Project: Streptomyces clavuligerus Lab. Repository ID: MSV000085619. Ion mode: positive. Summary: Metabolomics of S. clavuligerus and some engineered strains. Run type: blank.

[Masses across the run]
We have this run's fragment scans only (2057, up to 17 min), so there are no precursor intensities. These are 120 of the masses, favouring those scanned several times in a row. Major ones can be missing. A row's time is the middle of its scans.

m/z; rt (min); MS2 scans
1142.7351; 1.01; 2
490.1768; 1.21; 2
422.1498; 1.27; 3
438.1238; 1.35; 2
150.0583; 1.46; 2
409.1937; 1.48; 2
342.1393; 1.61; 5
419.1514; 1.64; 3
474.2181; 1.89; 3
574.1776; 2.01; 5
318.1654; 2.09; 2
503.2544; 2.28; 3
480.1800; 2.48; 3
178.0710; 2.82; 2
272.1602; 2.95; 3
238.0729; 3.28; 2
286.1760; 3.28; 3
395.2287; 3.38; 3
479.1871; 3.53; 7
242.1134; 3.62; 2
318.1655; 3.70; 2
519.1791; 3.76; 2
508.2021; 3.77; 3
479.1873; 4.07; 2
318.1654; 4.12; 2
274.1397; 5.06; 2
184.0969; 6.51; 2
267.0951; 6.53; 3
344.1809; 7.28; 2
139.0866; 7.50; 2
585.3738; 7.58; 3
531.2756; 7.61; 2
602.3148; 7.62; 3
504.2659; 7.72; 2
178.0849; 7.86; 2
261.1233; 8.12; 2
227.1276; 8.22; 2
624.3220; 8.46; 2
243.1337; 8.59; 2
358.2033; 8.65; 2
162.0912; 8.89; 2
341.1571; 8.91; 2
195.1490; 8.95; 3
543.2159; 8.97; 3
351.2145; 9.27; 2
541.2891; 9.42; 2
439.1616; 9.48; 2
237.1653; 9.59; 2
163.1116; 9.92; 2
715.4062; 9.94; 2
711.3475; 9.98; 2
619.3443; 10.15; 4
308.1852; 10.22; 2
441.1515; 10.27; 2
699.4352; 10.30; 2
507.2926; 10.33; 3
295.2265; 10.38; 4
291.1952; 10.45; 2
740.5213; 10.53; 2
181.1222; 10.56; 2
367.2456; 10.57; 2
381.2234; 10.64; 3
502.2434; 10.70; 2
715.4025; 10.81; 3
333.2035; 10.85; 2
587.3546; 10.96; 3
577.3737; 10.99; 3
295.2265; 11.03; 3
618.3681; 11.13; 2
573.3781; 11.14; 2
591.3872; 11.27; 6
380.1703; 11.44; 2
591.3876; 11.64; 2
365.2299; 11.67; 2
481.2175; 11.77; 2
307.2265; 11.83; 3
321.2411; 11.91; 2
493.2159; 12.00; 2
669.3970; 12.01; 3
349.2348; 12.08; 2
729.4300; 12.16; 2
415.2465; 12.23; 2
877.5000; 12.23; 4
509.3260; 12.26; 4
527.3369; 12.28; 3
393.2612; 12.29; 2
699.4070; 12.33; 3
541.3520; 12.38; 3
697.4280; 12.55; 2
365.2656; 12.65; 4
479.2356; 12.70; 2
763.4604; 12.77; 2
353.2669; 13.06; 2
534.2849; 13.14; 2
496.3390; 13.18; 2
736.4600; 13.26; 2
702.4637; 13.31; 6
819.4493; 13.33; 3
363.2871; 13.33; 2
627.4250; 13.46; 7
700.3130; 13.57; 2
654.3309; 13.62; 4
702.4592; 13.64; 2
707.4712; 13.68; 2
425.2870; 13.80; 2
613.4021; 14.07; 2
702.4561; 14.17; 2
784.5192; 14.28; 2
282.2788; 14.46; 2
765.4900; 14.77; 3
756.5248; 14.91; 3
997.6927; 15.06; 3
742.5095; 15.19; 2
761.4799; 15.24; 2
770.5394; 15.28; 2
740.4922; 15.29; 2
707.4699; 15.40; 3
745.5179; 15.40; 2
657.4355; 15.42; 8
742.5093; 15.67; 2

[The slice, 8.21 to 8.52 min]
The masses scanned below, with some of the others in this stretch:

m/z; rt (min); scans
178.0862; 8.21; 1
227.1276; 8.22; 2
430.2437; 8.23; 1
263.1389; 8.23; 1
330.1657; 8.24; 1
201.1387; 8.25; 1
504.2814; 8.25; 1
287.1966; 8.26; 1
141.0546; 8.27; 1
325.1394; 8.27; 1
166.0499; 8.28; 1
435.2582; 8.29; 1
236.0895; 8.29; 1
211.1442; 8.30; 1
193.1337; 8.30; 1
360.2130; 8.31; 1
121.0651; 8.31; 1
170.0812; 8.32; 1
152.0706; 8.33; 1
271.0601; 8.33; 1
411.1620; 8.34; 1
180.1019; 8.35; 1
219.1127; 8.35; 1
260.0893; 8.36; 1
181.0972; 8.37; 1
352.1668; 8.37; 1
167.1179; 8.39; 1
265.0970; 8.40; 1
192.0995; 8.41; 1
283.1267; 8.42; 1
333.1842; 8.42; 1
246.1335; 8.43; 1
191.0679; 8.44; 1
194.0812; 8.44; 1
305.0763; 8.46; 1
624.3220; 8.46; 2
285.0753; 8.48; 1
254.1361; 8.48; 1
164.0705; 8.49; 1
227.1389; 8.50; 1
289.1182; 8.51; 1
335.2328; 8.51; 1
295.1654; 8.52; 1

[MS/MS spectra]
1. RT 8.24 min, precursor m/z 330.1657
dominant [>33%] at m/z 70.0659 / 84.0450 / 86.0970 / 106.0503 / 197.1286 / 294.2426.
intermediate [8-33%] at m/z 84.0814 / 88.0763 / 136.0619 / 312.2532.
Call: C14H24N3O6+; most likely C14H23N3O6 as [M+H]+. No structure assigned. Estimated probability 0.82.
Peak formulas, by exact mass:
  m/z 197.1286 C10H17N2O2+ (C4H7NO4 lost)
  m/z 106.0503 C3H8NO3+
  m/z 88.0763 C4H10NO+
  m/z 86.0970 C5H12N+
  m/z 84.0814 C5H10N+
  m/z 84.0450 C4H6NO+
  m/z 70.0659 C4H8N+

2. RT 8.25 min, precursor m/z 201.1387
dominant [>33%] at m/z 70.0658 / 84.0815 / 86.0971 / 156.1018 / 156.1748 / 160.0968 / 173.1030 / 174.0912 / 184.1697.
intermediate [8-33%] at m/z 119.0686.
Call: By mass alone: 86.0971 C5H12N+, 84.0815 C5H10N+, 70.0658 C4H8N+. Often a marker: 84.0815 (lysine or pipecolate immonium), 70.0658 (proline immonium); isomers are possible.

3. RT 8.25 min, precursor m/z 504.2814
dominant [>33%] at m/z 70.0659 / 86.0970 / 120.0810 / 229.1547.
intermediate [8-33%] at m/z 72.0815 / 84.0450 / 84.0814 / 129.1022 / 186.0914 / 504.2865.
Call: The ion is C25H38N5O6+. Estimated probability 0.99.
Peak formulas, by exact mass:
  m/z 504.2865 precursor
  m/z 229.1547 C11H21N2O3+
  m/z 186.0914 C12H12NO+
  m/z 129.1022 C6H13N2O+
  m/z 120.0810 C8H10N+
  m/z 86.0970 C5H12N+
  m/z 84.0814 C5H10N+
  m/z 84.0450 C4H6NO+
  m/z 72.0815 C4H10N+
  m/z 70.0659 C4H8N+

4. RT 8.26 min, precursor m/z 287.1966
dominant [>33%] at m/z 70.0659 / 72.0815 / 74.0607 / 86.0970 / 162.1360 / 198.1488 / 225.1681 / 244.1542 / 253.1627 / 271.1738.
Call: Tentative composition C14H27N2O4+. This spectrum alone may not be enough to confirm it. Estimated probability 0.60.
Peak formulas, by exact mass:
  m/z 244.1542 C12H22NO4+ (C2H5N lost)
  m/z 198.1488 C11H20NO2+ (C3H7NO2 lost)
  m/z 86.0970 C5H12N+
  m/z 74.0607 C3H8NO+
  m/z 72.0815 C4H10N+
  m/z 70.0659 C4H8N+

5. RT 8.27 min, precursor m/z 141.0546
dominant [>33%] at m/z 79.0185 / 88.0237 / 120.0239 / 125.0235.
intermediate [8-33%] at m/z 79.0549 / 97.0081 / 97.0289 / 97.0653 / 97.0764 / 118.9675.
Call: Losses from the precursor: CO2 to 97.0653. By mass alone: 125.0235 C6H5O3+, 97.0653 C6H9O+, 97.0289 C5H5O2+, 79.0549 C6H7+, 79.0185 C5H3O+.

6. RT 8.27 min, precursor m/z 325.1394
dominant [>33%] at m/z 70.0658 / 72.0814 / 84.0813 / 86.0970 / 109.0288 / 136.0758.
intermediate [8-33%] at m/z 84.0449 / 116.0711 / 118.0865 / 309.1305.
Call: Tentative composition C15H21N2O6+. Estimated probability 0.57.
Peak formulas, by exact mass:
  m/z 136.0758 C8H10NO+ (C7H11NO5 lost)
  m/z 118.0865 C5H12NO2+
  m/z 116.0711 C5H10NO2+
  m/z 109.0288 C6H5O2+
  m/z 86.0970 C5H12N+
  m/z 84.0813 C5H10N+
  m/z 84.0449 C4H6NO+
  m/z 72.0814 C4H10N+
  m/z 70.0658 C4H8N+

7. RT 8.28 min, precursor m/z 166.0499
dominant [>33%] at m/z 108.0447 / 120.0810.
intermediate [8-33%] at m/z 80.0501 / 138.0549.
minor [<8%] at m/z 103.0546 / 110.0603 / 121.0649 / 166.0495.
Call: C8H8NO3+; most likely C8H7NO3 as [M+H]+. No structure assigned. Estimated probability 0.94.
Peak formulas, by exact mass:
  m/z 166.0495 precursor
  m/z 138.0549 C7H8NO2+ (CO lost)
  m/z 110.0603 C6H8NO+ (C2O2 lost)
  m/z 108.0447 C6H6NO+ (C2H2O2 lost)
  m/z 80.0501 C5H6N+ (C3H2O3 lost)
Candidates for C8H7NO3 [M+H]+, with the chance of each:
  N-(1,3-benzodioxol-5-yl)formamide, O=CNc1ccc2c(c1)OCO2 0.08
  3-oxo-1,4-dihydropyrrolo[2,1-c][1,4]oxazine-6-carbaldehyde, O=Cc1ccc2n1CC(=O)OC2 0.04
  6-amino-1,3-benzodioxole-5-carbaldehyde, Nc1cc2c(cc1C=O)OCO2 0.04
  other 0.84

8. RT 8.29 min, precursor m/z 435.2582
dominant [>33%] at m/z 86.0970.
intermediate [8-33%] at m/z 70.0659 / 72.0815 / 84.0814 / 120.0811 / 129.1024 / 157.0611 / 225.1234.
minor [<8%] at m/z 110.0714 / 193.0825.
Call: C22H35N4O5+; most likely C22H34N4O5 as [M+H]+. No structure assigned. Estimated probability 0.93.
Peak formulas, by exact mass:
  m/z 225.1234 C11H17N2O3+
  m/z 193.0825 C6H13N2O5+
  m/z 157.0611 C6H9N2O3+
  m/z 129.1024 C6H13N2O+
  m/z 120.0811 C8H10N+
  m/z 110.0714 C5H8N3+
  m/z 86.0970 C5H12N+
  m/z 84.0814 C5H10N+
  m/z 72.0815 C4H10N+
  m/z 70.0659 C4H8N+

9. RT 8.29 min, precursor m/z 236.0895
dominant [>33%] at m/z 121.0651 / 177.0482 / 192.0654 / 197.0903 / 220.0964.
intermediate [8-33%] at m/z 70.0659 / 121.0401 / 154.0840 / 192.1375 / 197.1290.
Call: By mass alone: 121.0651 C8H9O+, 70.0659 C4H8N+. Often a marker: 70.0659 (proline immonium); isomers are possible.

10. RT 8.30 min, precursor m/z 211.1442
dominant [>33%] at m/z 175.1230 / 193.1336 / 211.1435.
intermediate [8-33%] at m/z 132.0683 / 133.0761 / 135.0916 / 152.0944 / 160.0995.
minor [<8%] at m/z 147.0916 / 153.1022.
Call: C11H19N2O2+; most likely C11H18N2O2 as [M+H]+. No structure assigned. Estimated probability 0.99.
Peak formulas, by exact mass:
  m/z 211.1435 precursor
  m/z 193.1336 C11H17N2O+ (H2O lost)
  m/z 175.1230 C11H15N2+ (2 H2O lost)
  m/z 160.0995 C10H12N2+•
  m/z 153.1022 C8H13N2O+ (C3H6O lost)
  m/z 147.0916 C9H11N2+
  m/z 135.0916 C8H11N2+ (C3H8O2 lost)
  m/z 133.0761 C8H9N2+
  m/z 132.0683 C8H8N2+•

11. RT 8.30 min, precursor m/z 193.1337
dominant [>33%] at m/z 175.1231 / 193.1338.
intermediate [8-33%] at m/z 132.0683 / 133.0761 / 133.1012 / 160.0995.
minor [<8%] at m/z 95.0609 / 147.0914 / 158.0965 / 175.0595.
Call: Elutes with scan 10, and the two masses fit one molecule, C11H18N2O2, as [M+H]+ there and [M+H-H2O]+ here. So this ion is probably C11H17N2O+.
Peak formulas, by exact mass:
  m/z 193.1338 precursor
  m/z 175.1231 C11H15N2+ (H2O lost)
  m/z 160.0995 C10H12N2+•
  m/z 158.0965 C11H12N+ (H2O + NH3 lost)
  m/z 147.0914 C9H11N2+ (C2H6O lost)
  m/z 133.1012 C10H13+ (CH4N2O lost)
  m/z 133.0761 C8H9N2+ (C3H8O lost)
  m/z 132.0683 C8H8N2+•
  m/z 95.0609 C5H7N2+ (C6H10O lost)

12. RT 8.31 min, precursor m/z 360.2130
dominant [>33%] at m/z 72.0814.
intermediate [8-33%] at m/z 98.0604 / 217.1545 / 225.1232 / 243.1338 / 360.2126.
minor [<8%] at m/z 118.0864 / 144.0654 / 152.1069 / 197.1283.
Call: [M+H]+ of C16H29N3O6; a weak lead is CC(C)C(NC(=O)C(NC(=O)CCCC(N)C(=O)O)C(C)C)C(=O)O or something close to it. Estimated probability 0.52. Likely class: Carboxylic acids and derivatives.
Peak formulas, by exact mass:
  m/z 360.2126 precursor
  m/z 243.1338 C11H19N2O4+ (C5H11NO2 lost)
  m/z 225.1232 C11H17N2O3+ (C5H13NO3 lost)
  m/z 217.1545 C10H21N2O3+ (C6H9NO3 lost)
  m/z 197.1283 C10H17N2O2+ (C6H13NO4 lost)
  m/z 152.1069 C9H14NO+
  m/z 144.0654 C6H10NO3+
  m/z 98.0604 C5H8NO+
  m/z 72.0814 C4H10N+
Candidates for C16H29N3O6 [M+H]+, with the chance of each:
  CC(C)C(NC(=O)C(NC(=O)CCCC(N)C(=O)O)C(C)C)C(=O)O 0.39
  other 0.61

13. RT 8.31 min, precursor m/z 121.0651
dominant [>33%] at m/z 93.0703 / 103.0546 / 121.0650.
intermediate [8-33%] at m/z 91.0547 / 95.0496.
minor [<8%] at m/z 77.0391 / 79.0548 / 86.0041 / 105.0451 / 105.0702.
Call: The ion is C8H9O+. Estimated probability 1.00.
Peak formulas, by exact mass:
  m/z 121.0650 precursor
  m/z 103.0546 C8H7+ (H2O lost)
  m/z 95.0496 C6H7O+ (C2H2 lost)
  m/z 93.0703 C7H9+ (CO lost)
  m/z 91.0547 C7H7+ (CH2O lost)
  m/z 79.0548 C6H7+ (C2H2O lost)

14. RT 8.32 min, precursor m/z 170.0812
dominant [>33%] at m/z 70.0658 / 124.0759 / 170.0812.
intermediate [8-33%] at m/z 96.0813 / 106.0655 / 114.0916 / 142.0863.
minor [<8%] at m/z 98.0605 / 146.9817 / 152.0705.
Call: The ion is C8H12NO3+. Estimated probability 1.00.
Peak formulas, by exact mass:
  m/z 170.0812 precursor
  m/z 152.0705 C8H10NO2+ (H2O lost)
  m/z 142.0863 C7H12NO2+ (CO lost)
  m/z 124.0759 C7H10NO+ (CH2O2 lost)
  m/z 114.0916 C6H12NO+ (C2O2 lost)
  m/z 106.0655 C7H8N+ (CH2O2 + H2O lost)
  m/z 98.0605 C5H8NO+ (C3H4O2 lost)
  m/z 96.0813 C6H10N+ (C2H2O3 lost)
  m/z 70.0658 C4H8N+ (C4H4O3 lost)
Candidates for C8H11NO3 [M+H]+, with the chance of each:
  CC1OC(=O)C2CCCN2C1=O 0.13
  other 0.87

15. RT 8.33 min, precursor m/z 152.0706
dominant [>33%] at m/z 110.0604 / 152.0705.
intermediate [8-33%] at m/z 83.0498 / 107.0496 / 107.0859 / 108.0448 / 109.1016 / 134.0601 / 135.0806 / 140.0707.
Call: The ion is C8H10NO2+. Estimated probability 1.00.
Peak formulas, by exact mass:
  m/z 152.0705 precursor
  m/z 134.0601 C8H8NO+ (H2O lost)
  m/z 110.0604 C6H8NO+ (C2H2O lost)
  m/z 108.0448 C6H6NO+ (C2H4O lost)
  m/z 107.0496 C7H7O+ (CH3NO lost)
  m/z 83.0498 C5H7O+ (C3H3NO lost)

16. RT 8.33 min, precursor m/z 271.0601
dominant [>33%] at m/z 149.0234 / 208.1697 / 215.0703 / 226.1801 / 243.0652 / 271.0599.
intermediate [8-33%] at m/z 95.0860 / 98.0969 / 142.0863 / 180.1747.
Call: Losses from the precursor: CO to 243.0652. By mass alone: 142.0863 C7H12NO2+.

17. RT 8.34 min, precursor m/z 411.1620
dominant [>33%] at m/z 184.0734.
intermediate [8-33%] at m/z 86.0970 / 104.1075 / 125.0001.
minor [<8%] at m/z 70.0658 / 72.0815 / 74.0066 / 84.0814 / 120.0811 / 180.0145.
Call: By mass alone: 104.1075 C5H14NO+, 86.0970 C5H12N+, 70.0658 C4H8N+.

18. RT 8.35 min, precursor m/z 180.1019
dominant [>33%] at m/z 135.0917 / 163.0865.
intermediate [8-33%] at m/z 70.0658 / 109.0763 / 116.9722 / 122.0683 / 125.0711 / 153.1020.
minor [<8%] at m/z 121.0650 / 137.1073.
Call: Tentative composition C10H14NO2+. Some main peaks are unassigned, so the spectrum may be mixed.

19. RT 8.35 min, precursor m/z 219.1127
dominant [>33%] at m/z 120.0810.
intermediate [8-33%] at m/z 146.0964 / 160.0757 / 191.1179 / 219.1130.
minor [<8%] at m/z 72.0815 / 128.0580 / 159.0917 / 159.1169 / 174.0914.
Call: The ion is C12H15N2O2+. Estimated probability 1.00.
Peak formulas, by exact mass:
  m/z 219.1130 precursor
  m/z 191.1179 C11H15N2O+ (CO lost)
  m/z 174.0914 C11H12NO+ (CH3NO lost)
  m/z 160.0757 C10H10NO+ (C2H5NO lost)
  m/z 159.0917 C10H11N2+ (C2H4O2 lost)
  m/z 146.0964 C10H12N+ (C2H3NO2 lost)
  m/z 120.0810 C8H10N+ (C4H5NO2 lost)
  m/z 72.0815 C4H10N+ (C8H5NO2 lost)

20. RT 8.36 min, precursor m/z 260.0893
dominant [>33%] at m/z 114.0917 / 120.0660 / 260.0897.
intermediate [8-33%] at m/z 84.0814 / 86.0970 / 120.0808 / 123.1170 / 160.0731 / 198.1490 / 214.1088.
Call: Candidate ion formulas, none certain: C7H19NO7P+ 0.70; C12H15NNaO4+ 0.21. Assuming C7H19NO7P+: assigned product ions: 120.0660 C4H10NO3+, 114.0917 C6H12NO+, 86.0970 C5H12N+, 84.0814 C5H10N+.

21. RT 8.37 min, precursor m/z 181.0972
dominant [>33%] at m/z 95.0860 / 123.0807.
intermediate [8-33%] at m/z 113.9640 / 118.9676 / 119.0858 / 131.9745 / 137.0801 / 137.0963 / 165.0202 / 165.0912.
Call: Tentative composition C9H13N2O2+. Estimated probability 0.59.
Peak formulas, by exact mass:
  m/z 123.0807 C8H11O+ (CH2N2O lost)
  m/z 95.0860 C7H11+ (C2H2N2O2 lost)

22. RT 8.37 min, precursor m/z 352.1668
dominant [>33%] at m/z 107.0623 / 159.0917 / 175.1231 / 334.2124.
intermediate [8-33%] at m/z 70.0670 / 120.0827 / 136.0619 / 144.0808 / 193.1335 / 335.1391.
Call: Tentative composition C20H22N3O3+. A better scan would help confirm this.

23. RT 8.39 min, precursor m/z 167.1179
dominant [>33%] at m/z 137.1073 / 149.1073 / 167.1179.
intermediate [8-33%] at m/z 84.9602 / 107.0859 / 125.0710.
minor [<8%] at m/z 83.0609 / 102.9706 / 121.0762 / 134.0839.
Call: The ion is C9H15N2O+. Estimated probability 0.99.
Peak formulas, by exact mass:
  m/z 167.1179 precursor
  m/z 149.1073 C9H13N2+ (H2O lost)
  m/z 137.1073 C8H13N2+ (CH2O lost)
  m/z 125.0710 C6H9N2O+ (C3H6 lost)
  m/z 121.0762 C7H9N2+ (C2H6O lost)
  m/z 107.0859 C8H11+ (CH4N2O lost)
  m/z 83.0609 C4H7N2+ (C5H8O lost)

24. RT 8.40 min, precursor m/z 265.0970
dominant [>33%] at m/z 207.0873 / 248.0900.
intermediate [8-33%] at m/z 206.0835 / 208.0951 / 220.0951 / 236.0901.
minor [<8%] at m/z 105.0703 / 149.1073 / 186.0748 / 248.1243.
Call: The ion is C16H13N2O2+. A better scan would help confirm this. Some main peaks are unassigned, so the spectrum may be mixed.

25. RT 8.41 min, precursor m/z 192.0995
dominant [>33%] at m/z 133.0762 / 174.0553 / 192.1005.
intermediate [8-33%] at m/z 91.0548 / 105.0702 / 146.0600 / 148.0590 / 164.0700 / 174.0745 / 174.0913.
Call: By mass alone: 133.0762 C8H9N2+.

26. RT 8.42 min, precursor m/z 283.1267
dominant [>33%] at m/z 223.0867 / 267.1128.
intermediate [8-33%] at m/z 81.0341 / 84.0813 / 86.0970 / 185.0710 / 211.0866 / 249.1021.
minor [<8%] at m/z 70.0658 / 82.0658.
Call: By mass alone: 86.0970 C5H12N+, 84.0813 C5H10N+, 82.0658 C5H8N+, 81.0341 C5H5O+, 70.0658 C4H8N+.

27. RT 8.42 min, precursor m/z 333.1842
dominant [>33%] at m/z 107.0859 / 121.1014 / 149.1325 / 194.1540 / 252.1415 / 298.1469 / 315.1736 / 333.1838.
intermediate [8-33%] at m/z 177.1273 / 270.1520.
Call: C15H29N2O4S+; most likely C15H28N2O4S as [M+H]+. No structure assigned. Estimated probability 0.96.
Peak formulas, by exact mass:
  m/z 333.1838 precursor
  m/z 315.1736 C15H27N2O3S+ (H2O lost)
  m/z 298.1469 C15H24NO3S+ (H2O + NH3 lost)
  m/z 270.1520 C14H24NO2S+ (CH5NO2 lost)
  m/z 252.1415 C14H22NOS+
  m/z 194.1540 C12H20NO+ (C3H9NO3S lost)
  m/z 177.1273 C12H17O+
  m/z 149.1325 C11H17+ (C4H12N2O4S lost)
  m/z 121.1014 C9H13+
  m/z 107.0859 C8H11+

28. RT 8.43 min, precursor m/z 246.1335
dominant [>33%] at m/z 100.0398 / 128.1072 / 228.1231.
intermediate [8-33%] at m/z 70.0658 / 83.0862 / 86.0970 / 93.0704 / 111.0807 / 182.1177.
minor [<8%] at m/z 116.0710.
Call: C11H20NO5+; most likely C11H19NO5 as [M+H]+. No structure assigned. Estimated probability 0.97. Likely class: Fatty Acyls.
Peak formulas, by exact mass:
  m/z 228.1231 C11H18NO4+ (H2O lost)
  m/z 182.1177 C10H16NO2+ (CH2O2 + H2O lost)
  m/z 128.1072 C7H14NO+ (C4H6O4 lost)
  m/z 116.0710 C5H10NO2+ (C6H10O3 lost)
  m/z 111.0807 C7H11O+ (C4H9NO4 lost)
  m/z 100.0398 C4H6NO2+ (C7H14O3 lost)
  m/z 93.0704 C7H9+ (C4H11NO5 lost)
  m/z 86.0970 C5H12N+ (C6H8O5 lost)
  m/z 83.0862 C6H11+ (C5H9NO5 lost)
  m/z 70.0658 C4H8N+ (C7H12O5 lost)
Candidates for C11H19NO5 [M+H]+, with the chance of each:
  O=C(O)CCCCCCNC(=O)CCC(=O)O (in silico) 0.14
  6-(3-carboxypropanoylamino)-2-methylhexanoic acid, CC(CCCCNC(=O)CCC(=O)O)C(=O)O 0.05
  other 0.81

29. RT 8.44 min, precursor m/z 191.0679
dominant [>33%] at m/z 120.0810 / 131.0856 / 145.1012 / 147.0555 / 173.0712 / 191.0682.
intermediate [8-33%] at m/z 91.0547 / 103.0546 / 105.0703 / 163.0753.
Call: By mass alone: 105.0703 C8H9+, 91.0547 C7H7+. Often a marker: 91.0547 (benzyl or tropylium); isomers are possible.

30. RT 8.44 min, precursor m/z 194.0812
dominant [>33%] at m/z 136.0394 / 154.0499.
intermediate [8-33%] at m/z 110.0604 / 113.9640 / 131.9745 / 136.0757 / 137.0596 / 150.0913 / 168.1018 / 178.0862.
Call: The ion is C10H12NO3+. Estimated probability 0.99.
Peak formulas, by exact mass:
  m/z 154.0499 C7H8NO3+ (C3H4 lost)
  m/z 150.0913 C9H12NO+ (CO2 lost)
  m/z 137.0596 C8H9O2+ (C2H3NO lost)
  m/z 136.0757 C8H10NO+ (C2H2O2 lost)
  m/z 136.0394 C7H6NO2+ (C3H6O lost)
  m/z 110.0604 C6H8NO+ (C4H4O2 lost)

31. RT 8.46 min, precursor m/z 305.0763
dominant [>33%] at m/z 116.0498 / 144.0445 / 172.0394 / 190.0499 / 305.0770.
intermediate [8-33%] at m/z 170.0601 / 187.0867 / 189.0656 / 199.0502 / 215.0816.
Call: [M+H]+ of C14H12N2O6; a weak lead is 2-(2-oxo-1,2-dihydroquinoline-4-carboxamido)succinic acid, O=C(O)CC(NC(=O)c1cc(O)nc2ccccc12)C(=O)O or something close to it. Estimated probability 0.50.
Peak formulas, by exact mass:
  m/z 305.0770 precursor
  m/z 215.0816 C12H11N2O2+ (C2H2O4 lost)
  m/z 199.0502 C11H7N2O2+ (C3H6O4 lost)
  m/z 190.0499 C10H8NO3+ (C4H5NO3 lost)
  m/z 189.0656 C10H9N2O2+ (C4H4O4 lost)
  m/z 187.0867 C11H11N2O+ (C3H2O5 lost)
  m/z 172.0394 C10H6NO2+ (C4H7NO4 lost)
  m/z 170.0601 C11H8NO+ (C3H5NO5 lost)
  m/z 144.0445 C9H6NO+ (C5H7NO5 lost)
  m/z 116.0498 C8H6N+ (C6H7NO6 lost)
Candidates for C14H12N2O6 [M+H]+, with the chance of each:
  2-(2-oxo-1,2-dihydroquinoline-4-carboxamido)succinic acid, O=C(O)CC(NC(=O)c1cc(O)nc2ccccc12)C(=O)O 0.15
  other 0.85

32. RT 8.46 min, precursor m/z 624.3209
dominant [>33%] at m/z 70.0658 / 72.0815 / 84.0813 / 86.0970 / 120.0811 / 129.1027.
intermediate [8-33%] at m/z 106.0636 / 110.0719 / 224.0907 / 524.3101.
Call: [M+Na]+ of C27H47N5O10; a weak lead is O=C1CCC(=O)N(O)CCCCCNC(=O)CCC(=O)N(O)CCCCCOC(=O)CCC(=O)N(O)CCCCCN1 or something close to it. Estimated probability 0.51.
Peak formulas, by exact mass:
  m/z 524.3101 C25H42N5O7+ (C2H5NaO3 lost)
  m/z 224.0907 C10H11N5Na+
  m/z 129.1027 C6H13N2O+
  m/z 120.0811 C8H10N+
  m/z 110.0719 C5H8N3+
  m/z 106.0636 C5H9NNa+
  m/z 86.0970 C5H12N+
  m/z 84.0813 C5H10N+
  m/z 72.0815 C4H10N+
  m/z 70.0658 C4H8N+
Candidates for C27H47N5O10 [M+Na]+, with the chance of each:
  O=C1CCC(=O)N(O)CCCCCNC(=O)CCC(=O)N(O)CCCCCOC(=O)CCC(=O)N(O)CCCCCN1 0.41
  other 0.59

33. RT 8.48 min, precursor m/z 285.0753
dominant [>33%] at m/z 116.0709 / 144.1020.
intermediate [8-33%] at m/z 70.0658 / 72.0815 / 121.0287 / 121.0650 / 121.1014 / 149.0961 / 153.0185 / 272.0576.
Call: By mass alone: 149.0961 C10H13O+, 144.1020 C7H14NO2+, 121.0650 C8H9O+, 116.0709 C5H10NO2+, 72.0815 C4H10N+, 70.0658 C4H8N+. Often a marker: 70.0658 (proline immonium); isomers are possible.

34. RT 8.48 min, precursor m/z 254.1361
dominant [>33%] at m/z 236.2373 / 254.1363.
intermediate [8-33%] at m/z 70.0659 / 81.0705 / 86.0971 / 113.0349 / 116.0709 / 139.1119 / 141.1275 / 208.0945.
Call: Losses from the precursor: C2H6O to 208.0945. By mass alone: 141.1275 C9H17O+, 139.1119 C9H15O+, 116.0709 C5H10NO2+, 86.0971 C5H12N+, 81.0705 C6H9+. Often a marker: 86.0971 (leucine or isoleucine immonium); isomers are possible.

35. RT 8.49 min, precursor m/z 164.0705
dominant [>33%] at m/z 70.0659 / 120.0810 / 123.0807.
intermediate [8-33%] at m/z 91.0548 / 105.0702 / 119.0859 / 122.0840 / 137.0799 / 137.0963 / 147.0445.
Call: Tentative composition C9H10NO2+.

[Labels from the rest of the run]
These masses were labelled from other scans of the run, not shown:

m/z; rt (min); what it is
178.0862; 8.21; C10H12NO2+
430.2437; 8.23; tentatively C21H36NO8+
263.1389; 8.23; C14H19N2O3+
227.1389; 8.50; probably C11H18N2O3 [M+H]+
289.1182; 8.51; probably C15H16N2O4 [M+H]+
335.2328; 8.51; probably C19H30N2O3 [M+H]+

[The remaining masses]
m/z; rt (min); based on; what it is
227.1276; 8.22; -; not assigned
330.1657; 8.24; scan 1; probably C14H23N3O6 [M+H]+
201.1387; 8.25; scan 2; not assigned
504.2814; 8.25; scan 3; C25H38N5O6+
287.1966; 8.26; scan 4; tentatively C14H27N2O4+
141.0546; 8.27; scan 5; not assigned
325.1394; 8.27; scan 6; tentatively C15H21N2O6+
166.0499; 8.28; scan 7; probably C8H7NO3 [M+H]+
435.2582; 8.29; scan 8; probably C22H34N4O5 [M+H]+
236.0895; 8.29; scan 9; not assigned
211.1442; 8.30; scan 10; probably C11H18N2O2 [M+H]+
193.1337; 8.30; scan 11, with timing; probably [M+H-H2O]+ of the molecule that gives 211.1442 (C11H18N2O2)
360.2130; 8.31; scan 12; tentatively CC(C)C(NC(=O)C(NC(=O)CCCC(N)C(=O)O)C(C)C)C(=O)O or an isomer, C16H29N3O6 [M+H]+
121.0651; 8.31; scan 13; C8H9O+
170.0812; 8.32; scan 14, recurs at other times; C8H12NO3+ (perhaps background, or a peak's tail)
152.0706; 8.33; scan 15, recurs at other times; C8H10NO2+ (perhaps background, or a peak's tail)
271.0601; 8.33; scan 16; not assigned
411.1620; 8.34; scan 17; not assigned
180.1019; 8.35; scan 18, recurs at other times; tentatively C10H14NO2+ (the spectrum may be mixed) (perhaps background, or a peak's tail)
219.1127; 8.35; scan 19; C12H15N2O2+
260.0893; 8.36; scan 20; not assigned
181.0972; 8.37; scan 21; tentatively C9H13N2O2+
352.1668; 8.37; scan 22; tentatively C20H22N3O3+
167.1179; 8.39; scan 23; C9H15N2O+
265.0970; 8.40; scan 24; probably C16H13N2O2+ (the spectrum may be mixed)
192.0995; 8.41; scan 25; not assigned
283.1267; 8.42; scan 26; not assigned
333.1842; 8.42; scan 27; probably C15H28N2O4S [M+H]+
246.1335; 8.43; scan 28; probably C11H19NO5 [M+H]+
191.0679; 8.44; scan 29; not assigned
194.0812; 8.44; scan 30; C10H12NO3+
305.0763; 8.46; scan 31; tentatively 2-(2-oxo-1,2-dihydroquinoline-4-carboxamido)succinic acid or an isomer, C14H12N2O6 [M+H]+
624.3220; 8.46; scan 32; tentatively O=C1CCC(=O)N(O)CCCCCNC(=O)CCC(=O)N(O)CCCCCOC(=O)CCC(=O)N(O)CCCCCN1 or an isomer, C27H47N5O10 [M+Na]+
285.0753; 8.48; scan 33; not assigned
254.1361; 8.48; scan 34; not assigned
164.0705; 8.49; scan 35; tentatively C9H10NO2+
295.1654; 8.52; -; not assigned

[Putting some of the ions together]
- At 8.30 min, 2 masses probably come from one molecule, C11H18N2O2: 211.1442 [M+H]+ and 193.1337 [M+H-H2O]+.